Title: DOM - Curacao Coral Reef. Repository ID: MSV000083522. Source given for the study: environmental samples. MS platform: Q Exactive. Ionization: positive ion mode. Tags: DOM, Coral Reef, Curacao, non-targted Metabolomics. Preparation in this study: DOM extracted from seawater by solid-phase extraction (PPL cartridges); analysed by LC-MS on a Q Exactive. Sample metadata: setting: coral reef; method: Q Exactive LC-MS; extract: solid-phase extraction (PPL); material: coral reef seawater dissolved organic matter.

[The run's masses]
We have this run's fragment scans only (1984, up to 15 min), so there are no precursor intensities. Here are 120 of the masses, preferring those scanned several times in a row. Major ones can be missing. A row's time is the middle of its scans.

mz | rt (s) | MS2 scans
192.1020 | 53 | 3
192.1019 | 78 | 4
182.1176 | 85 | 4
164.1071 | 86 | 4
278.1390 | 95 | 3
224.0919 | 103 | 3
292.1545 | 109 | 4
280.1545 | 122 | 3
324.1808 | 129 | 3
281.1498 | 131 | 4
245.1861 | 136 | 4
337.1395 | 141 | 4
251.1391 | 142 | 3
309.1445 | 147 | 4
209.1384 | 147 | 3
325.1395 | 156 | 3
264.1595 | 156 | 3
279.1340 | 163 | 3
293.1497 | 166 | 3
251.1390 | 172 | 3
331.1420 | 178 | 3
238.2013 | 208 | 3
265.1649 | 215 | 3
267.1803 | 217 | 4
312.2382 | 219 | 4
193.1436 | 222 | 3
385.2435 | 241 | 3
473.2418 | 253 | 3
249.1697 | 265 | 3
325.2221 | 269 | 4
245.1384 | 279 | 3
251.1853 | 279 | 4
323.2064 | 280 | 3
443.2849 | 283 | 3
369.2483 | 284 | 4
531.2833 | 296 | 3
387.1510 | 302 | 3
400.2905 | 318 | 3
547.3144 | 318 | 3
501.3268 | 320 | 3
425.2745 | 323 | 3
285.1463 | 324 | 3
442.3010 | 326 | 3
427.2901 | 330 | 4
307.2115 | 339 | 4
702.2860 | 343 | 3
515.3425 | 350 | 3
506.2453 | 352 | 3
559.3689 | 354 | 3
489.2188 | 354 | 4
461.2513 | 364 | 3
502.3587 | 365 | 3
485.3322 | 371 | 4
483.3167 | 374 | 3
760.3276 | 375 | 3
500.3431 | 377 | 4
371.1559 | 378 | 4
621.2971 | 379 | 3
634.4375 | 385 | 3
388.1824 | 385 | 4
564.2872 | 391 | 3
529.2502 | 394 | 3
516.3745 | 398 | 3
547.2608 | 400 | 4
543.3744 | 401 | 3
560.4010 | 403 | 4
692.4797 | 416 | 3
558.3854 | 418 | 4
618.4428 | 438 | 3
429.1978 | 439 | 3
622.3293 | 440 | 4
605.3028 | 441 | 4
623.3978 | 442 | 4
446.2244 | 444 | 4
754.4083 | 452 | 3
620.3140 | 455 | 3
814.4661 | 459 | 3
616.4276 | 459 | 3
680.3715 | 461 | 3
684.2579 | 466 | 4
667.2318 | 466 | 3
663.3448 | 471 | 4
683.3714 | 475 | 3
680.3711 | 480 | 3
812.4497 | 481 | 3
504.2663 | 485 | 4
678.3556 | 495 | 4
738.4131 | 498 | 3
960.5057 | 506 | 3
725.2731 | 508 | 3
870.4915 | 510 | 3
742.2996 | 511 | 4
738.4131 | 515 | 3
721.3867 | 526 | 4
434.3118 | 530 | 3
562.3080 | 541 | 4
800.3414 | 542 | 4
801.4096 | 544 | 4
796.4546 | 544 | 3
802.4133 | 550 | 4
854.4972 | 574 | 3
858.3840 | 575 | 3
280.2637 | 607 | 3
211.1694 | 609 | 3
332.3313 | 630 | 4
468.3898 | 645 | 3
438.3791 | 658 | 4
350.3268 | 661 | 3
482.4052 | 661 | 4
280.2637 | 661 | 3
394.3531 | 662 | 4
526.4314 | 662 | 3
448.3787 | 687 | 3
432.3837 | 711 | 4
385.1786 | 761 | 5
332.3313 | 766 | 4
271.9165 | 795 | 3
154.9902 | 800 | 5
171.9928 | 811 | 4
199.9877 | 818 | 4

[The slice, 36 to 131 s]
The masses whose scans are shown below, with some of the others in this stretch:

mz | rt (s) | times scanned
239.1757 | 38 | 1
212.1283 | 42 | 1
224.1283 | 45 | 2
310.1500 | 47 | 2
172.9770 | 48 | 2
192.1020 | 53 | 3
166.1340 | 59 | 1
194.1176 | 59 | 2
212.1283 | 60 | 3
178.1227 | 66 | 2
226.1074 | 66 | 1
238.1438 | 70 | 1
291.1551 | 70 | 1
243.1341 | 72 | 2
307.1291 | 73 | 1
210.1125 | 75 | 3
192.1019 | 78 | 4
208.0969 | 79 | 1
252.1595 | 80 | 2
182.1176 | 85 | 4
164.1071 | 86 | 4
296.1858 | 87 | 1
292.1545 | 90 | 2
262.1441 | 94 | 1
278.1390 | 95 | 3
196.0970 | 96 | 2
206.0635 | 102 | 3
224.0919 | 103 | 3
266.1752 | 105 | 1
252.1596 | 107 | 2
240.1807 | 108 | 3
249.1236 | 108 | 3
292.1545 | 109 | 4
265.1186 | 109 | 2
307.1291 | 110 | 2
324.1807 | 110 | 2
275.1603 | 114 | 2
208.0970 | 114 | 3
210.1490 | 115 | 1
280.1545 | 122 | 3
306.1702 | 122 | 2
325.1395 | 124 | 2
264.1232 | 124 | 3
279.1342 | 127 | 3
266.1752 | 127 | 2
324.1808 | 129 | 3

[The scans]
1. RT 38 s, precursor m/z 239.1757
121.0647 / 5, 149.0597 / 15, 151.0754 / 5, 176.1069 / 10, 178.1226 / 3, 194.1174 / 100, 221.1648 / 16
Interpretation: Likely formula C13H22N2O2 ([M+H]+, ion C13H23N2O2+).
Peaks:
m/z 121.0647 C8H9O+
m/z 151.0754 C9H11O2+ (loss of C4H12N2)
m/z 176.1069 C11H14NO+
m/z 194.1174 C11H16NO2+ (loss of C2H7N)
m/z 221.1648 C13H21N2O+ (loss of H2O)
Possible structures for C13H22N2O2 [M+H]+ (probability):
CN(C)Cc1cc(CO)cc(CN(C)C)c1O (in silico) (8%)
2,6-bis[(dimethylamino)methyl]-4-methoxyphenol, COc1cc(CN(C)C)c(O)c(CN(C)C)c1 (6%)
CN(C)Cc1cc(CO)c(O)c(CN(C)C)c1 (in silico) (5%)
something else (81%)

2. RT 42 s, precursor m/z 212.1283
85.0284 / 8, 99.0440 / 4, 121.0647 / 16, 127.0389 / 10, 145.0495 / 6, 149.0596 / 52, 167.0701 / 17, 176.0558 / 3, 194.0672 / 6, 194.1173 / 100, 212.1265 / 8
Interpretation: Likely formula C11H17NO3 ([M+H]+, ion C11H18NO3+).
Peaks:
m/z 85.0284 C4H5O2+
m/z 99.0440 C5H7O2+
m/z 121.0647 C8H9O+ (loss of C3H9NO2)
m/z 127.0389 C6H7O3+ (loss of C5H11N)
m/z 149.0596 C9H9O2+
m/z 167.0701 C9H11O3+ (loss of C2H7N)
m/z 194.1173 C11H16NO2+ (loss of H2O)
m/z 212.1265 C11H18NO3+ precursor
Possible structures for C11H17NO3 [M+H]+ (probability):
Dioxethedrin, CCNC(C)C(O)c1ccc(O)c(O)c1 (27%)
something else (73%)

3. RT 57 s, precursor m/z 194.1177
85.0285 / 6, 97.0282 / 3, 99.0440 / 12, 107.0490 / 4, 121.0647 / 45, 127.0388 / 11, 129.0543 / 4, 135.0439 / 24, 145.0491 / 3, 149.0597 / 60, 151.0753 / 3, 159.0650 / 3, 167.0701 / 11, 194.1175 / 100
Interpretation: Ion formula C11H16NO2+; adduct and structure open.
Peaks:
m/z 85.0285 C4H5O2+
m/z 97.0282 C5H5O2+ (loss of C6H11N)
m/z 99.0440 C5H7O2+ (loss of C6H9N)
m/z 107.0490 C7H7O+ (loss of C4H9NO)
m/z 121.0647 C8H9O+ (loss of C3H7NO)
m/z 135.0439 C8H7O2+ (loss of C3H9N)
m/z 149.0597 C9H9O2+ (loss of C2H7N)
m/z 151.0753 C9H11O2+ (loss of C2H5N)
m/z 194.1175 C11H16NO2+ precursor

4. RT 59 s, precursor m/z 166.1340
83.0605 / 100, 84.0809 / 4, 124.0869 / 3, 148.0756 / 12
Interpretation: Likely formula C9H15N3 ([M+H]+, ion C9H16N3+).
Peaks:
m/z 83.0605 C4H7N2+ (loss of C5H9N)

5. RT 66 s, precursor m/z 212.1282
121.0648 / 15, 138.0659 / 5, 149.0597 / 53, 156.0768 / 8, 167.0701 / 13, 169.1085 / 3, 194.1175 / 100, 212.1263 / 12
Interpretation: Likely formula C11H17NO3 ([M+H]+, ion C11H18NO3+).
Peaks:
m/z 121.0648 C8H9O+ (loss of C3H9NO2)
m/z 149.0597 C9H9O2+
m/z 167.0701 C9H11O3+ (loss of C2H7N)
m/z 194.1175 C11H16NO2+ (loss of H2O)
m/z 212.1263 C11H18NO3+ precursor
Possible structures for C11H17NO3 [M+H]+ (probability):
Dioxethedrin, CCNC(C)C(O)c1ccc(O)c(O)c1 (27%)
something else (73%)

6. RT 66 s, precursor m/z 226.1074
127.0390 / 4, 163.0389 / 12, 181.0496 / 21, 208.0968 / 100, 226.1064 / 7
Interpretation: Likely formula C11H15NO4 ([M+H]+, ion C11H16NO4+).
Peaks:
m/z 163.0389 C9H7O3+
m/z 181.0496 C9H9O4+ (loss of C2H7N)
m/z 208.0968 C11H14NO3+ (loss of H2O)
m/z 226.1064 C11H16NO4+ precursor

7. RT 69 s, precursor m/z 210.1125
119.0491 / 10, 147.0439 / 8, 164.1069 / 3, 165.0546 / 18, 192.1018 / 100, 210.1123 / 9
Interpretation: Likely formula C11H15NO3 ([M+H]+, ion C11H16NO3+).
Peaks:
m/z 119.0491 C8H7O+ (loss of C3H9NO2)
m/z 147.0439 C9H7O2+
m/z 165.0546 C9H9O3+ (loss of C2H7N)
m/z 192.1018 C11H14NO2+ (loss of H2O)
m/z 210.1123 C11H16NO3+ precursor

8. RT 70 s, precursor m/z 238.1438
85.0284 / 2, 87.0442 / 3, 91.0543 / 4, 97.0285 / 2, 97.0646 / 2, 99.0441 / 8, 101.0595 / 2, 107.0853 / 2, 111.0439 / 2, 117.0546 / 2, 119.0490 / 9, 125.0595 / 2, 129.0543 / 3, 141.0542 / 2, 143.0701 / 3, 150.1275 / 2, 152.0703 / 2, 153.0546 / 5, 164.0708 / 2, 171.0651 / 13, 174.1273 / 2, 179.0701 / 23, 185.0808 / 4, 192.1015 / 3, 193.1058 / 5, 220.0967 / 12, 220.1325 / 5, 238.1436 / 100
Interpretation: Ion formula C13H20NO3+; adduct and structure open.
Peaks:
m/z 85.0284 C4H5O2+
m/z 87.0442 C4H7O2+
m/z 91.0543 C7H7+
m/z 97.0285 C5H5O2+
m/z 97.0646 C6H9O+
m/z 99.0441 C5H7O2+
m/z 101.0595 C5H9O2+
m/z 107.0853 C8H11+
m/z 111.0439 C6H7O2+
m/z 117.0546 C5H9O3+
m/z 119.0490 C8H7O+
m/z 125.0595 C7H9O2+
m/z 129.0543 C6H9O3+
m/z 141.0542 C7H9O3+ (loss of C6H11N)
m/z 143.0701 C7H11O3+ (loss of C6H9N)
m/z 150.1275 C10H16N+ (loss of C3H4O3)
m/z 152.0703 C8H10NO2+ (loss of C5H10O)
m/z 153.0546 C8H9O3+ (loss of C5H11N)
m/z 164.0708 C9H10NO2+ (loss of C4H10O)
m/z 174.1273 C12H16N+ (loss of CH2O2 + H2O)
m/z 179.0701 C10H11O3+ (loss of C3H9N)
m/z 192.1015 C11H14NO2+ (loss of C2H6O)
m/z 220.1325 C13H18NO2+ (loss of H2O)
m/z 238.1436 C13H20NO3+ precursor

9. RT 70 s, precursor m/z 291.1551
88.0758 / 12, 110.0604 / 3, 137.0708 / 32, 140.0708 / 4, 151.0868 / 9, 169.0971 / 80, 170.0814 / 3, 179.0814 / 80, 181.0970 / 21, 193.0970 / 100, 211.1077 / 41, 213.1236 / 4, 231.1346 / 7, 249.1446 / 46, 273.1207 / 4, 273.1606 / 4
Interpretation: Likely formula C12H22N2O6 ([M+H]+, ion C12H23N2O6+).
Peaks:
m/z 88.0758 C4H10NO+
m/z 137.0708 C7H9N2O+
m/z 151.0868 C8H11N2O+
m/z 169.0971 C8H13N2O2+
m/z 179.0814 C9H11N2O2+
m/z 181.0970 C9H13N2O2+
m/z 193.0970 C10H13N2O2+
m/z 211.1077 C10H15N2O3+
m/z 231.1346 C10H19N2O4+ (loss of C2H4O2)
m/z 249.1446 C10H21N2O5+ (loss of C2H2O)

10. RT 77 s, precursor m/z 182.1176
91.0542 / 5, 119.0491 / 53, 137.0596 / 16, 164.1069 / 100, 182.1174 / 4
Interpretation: Likely formula C10H15NO2 ([M+H]+, ion C10H16NO2+).
Peaks:
m/z 91.0542 C7H7+ (loss of C3H9NO2)
m/z 119.0491 C8H7O+
m/z 137.0596 C8H9O2+ (loss of C2H7N)
m/z 164.1069 C10H14NO+ (loss of H2O)
m/z 182.1174 C10H16NO2+ precursor
Possible structures for C10H15NO2 [M+H]+ (probability):
Etilefrine, CCNCC(O)c1cccc(O)c1 (29%)
something else (71%)

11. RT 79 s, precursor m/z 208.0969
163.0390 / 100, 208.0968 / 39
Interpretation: Ion formula C11H14NO3+; adduct and structure open.
Peaks:
m/z 163.0390 C9H7O3+ (loss of C2H7N)
m/z 208.0968 C11H14NO3+ precursor

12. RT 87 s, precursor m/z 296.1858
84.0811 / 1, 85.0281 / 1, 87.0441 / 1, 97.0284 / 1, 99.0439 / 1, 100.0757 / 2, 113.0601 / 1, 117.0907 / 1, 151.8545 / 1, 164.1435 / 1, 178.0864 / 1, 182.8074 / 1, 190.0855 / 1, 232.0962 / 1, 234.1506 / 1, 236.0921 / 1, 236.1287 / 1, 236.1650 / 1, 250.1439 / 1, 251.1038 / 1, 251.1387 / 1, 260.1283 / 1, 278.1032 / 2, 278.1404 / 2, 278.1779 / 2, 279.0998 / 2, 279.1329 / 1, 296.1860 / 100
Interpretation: Likely formula C16H25NO4 ([M+H]+, ion C16H26NO4+).

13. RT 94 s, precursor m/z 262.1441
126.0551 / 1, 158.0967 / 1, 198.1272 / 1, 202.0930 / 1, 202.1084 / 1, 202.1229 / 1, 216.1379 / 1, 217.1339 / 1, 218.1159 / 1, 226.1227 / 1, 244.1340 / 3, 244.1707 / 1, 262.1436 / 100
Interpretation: Likely formula C15H19NO3 ([M+H]+, ion C15H20NO3+).
Peaks:
m/z 126.0551 C6H8NO2+
m/z 158.0967 C11H12N+
m/z 198.1272 C14H16N+ (loss of CH2O2 + H2O)
m/z 202.1229 C13H16NO+ (loss of C2H4O2)
m/z 216.1379 C14H18NO+ (loss of CH2O2)
m/z 226.1227 C15H16NO+ (loss of 2 H2O)
m/z 244.1340 C15H18NO2+ (loss of H2O)
m/z 262.1436 C15H20NO3+ precursor

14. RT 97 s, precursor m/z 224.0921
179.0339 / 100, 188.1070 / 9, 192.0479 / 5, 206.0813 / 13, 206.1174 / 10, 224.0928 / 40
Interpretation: Ion formula C11H14NO4+; adduct and structure open.
Peaks:
m/z 179.0339 C9H7O4+ (loss of C2H7N)
m/z 206.0813 C11H12NO3+ (loss of H2O)
m/z 224.0928 C11H14NO4+ precursor

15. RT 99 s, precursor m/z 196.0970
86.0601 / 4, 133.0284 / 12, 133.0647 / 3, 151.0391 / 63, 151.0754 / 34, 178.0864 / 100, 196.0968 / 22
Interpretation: Ion formula C10H14NO3+; adduct and structure open.
Peaks:
m/z 133.0284 C8H5O2+
m/z 151.0391 C8H7O3+ (loss of C2H7N)
m/z 151.0754 C9H11O2+ (loss of CH3NO)
m/z 178.0864 C10H12NO2+ (loss of H2O)
m/z 196.0968 C10H14NO3+ precursor

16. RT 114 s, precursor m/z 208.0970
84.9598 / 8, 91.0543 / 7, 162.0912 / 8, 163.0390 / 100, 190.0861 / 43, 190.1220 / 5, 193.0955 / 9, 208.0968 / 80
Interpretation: Ion formula C11H14NO3+; adduct and structure open.
Peaks:
m/z 91.0543 C7H7+
m/z 162.0912 C10H12NO+ (loss of CH2O2)
m/z 163.0390 C9H7O3+ (loss of C2H7N)
m/z 190.0861 C11H12NO2+ (loss of H2O)
m/z 208.0968 C11H14NO3+ precursor

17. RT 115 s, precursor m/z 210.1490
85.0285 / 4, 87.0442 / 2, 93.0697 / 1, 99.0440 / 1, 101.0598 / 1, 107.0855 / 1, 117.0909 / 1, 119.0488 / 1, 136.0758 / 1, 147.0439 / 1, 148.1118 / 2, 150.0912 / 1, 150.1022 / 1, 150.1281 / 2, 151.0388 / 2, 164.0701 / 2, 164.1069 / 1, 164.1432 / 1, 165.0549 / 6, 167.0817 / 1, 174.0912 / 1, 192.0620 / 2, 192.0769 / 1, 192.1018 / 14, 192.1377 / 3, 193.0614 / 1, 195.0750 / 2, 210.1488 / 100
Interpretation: Likely formula C12H19NO2 ([M+H]+, ion C12H20NO2+).

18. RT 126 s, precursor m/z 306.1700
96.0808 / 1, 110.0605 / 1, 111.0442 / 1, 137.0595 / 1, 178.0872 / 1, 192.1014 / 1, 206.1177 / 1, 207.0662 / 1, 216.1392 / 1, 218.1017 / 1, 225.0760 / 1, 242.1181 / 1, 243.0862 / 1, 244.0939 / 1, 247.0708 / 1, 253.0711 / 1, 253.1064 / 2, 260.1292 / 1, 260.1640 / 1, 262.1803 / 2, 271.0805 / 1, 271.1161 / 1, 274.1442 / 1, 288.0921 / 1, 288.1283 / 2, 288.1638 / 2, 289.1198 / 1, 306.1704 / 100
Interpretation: Likely formula C17H23NO4 ([M+H]+, ion C17H24NO4+).
Peaks:
m/z 96.0808 C6H10N+
m/z 110.0605 C6H8NO+
m/z 111.0442 C6H7O2+
m/z 137.0595 C8H9O2+
m/z 192.1014 C11H14NO2+
m/z 206.1177 C12H16NO2+
m/z 216.1392 C14H18NO+ (loss of C3H6O3)
m/z 242.1181 C15H16NO2+
m/z 260.1640 C16H22NO2+ (loss of CH2O2)
m/z 262.1803 C16H24NO2+ (loss of CO2)
m/z 274.1442 C16H20NO3+ (loss of CH4O)
m/z 306.1704 C17H24NO4+ precursor

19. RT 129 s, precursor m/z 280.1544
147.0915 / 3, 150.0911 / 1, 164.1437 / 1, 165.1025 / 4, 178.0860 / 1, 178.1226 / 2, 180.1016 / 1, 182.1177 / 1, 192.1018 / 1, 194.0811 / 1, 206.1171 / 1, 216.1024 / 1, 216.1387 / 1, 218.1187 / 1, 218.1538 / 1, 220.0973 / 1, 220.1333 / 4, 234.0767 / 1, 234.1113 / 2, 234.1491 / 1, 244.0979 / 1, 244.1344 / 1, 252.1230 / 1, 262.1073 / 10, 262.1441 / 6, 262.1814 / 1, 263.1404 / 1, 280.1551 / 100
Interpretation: Tentative composition C15H22NO4+.

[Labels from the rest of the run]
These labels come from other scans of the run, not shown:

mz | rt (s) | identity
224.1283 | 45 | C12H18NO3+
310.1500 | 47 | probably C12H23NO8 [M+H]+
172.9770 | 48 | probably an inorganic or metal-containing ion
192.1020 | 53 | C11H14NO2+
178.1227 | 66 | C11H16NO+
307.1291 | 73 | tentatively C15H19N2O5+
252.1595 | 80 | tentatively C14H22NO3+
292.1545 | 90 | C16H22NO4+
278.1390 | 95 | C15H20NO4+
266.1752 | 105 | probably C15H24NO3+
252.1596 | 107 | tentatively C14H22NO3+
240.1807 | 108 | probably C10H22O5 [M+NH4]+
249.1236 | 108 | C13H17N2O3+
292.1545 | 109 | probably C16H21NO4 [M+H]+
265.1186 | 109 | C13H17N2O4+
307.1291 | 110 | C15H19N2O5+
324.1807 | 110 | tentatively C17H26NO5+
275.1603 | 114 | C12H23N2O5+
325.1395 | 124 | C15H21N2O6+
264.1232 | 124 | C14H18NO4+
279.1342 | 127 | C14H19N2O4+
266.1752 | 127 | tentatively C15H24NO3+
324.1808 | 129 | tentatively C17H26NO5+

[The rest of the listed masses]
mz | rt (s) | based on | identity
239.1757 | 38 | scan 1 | probably C13H22N2O2 [M+H]+
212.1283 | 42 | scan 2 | probably C11H17NO3 [M+H]+
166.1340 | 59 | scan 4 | probably C9H15N3 [M+H]+
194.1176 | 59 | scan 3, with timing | probably [M+H-H2O]+ of the molecule that gives 212.1283 (C11H17NO3)
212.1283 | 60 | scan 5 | probably C11H17NO3 [M+H]+
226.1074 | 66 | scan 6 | probably C11H15NO4 [M+H]+
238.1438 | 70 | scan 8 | C13H20NO3+
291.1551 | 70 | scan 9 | probably C12H22N2O6 [M+H]+
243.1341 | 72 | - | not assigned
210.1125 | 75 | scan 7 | probably C11H15NO3 [M+H]+
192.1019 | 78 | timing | probably [M+H-H2O]+ of the molecule that gives 210.1125 (C11H15NO3)
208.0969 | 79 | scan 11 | C11H14NO3+
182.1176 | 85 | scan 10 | probably C10H15NO2 [M+H]+
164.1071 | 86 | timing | probably [M+H-H2O]+ of the molecule that gives 182.1176 (C10H15NO2)
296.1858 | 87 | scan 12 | probably C16H25NO4 [M+H]+
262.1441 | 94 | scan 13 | probably C15H19NO3 [M+H]+
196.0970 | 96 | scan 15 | C10H14NO3+
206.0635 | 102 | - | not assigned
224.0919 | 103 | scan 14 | C11H14NO4+
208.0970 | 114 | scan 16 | C11H14NO3+
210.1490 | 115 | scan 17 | probably C12H19NO2 [M+H]+
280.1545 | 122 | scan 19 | tentatively C15H22NO4+
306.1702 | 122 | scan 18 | probably C17H23NO4 [M+H]+

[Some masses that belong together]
- At 60 s, 2 masses probably come from one molecule, C11H17NO3: 212.1283 [M+H]+ and 194.1176 [M+H-H2O]+.
- At 75 s, 2 masses probably come from one molecule, C11H15NO3: 210.1125 [M+H]+ and 192.1019 [M+H-H2O]+.
- At 85 s, 2 masses probably come from one molecule, C10H15NO2: 182.1176 [M+H]+ and 164.1071 [M+H-H2O]+.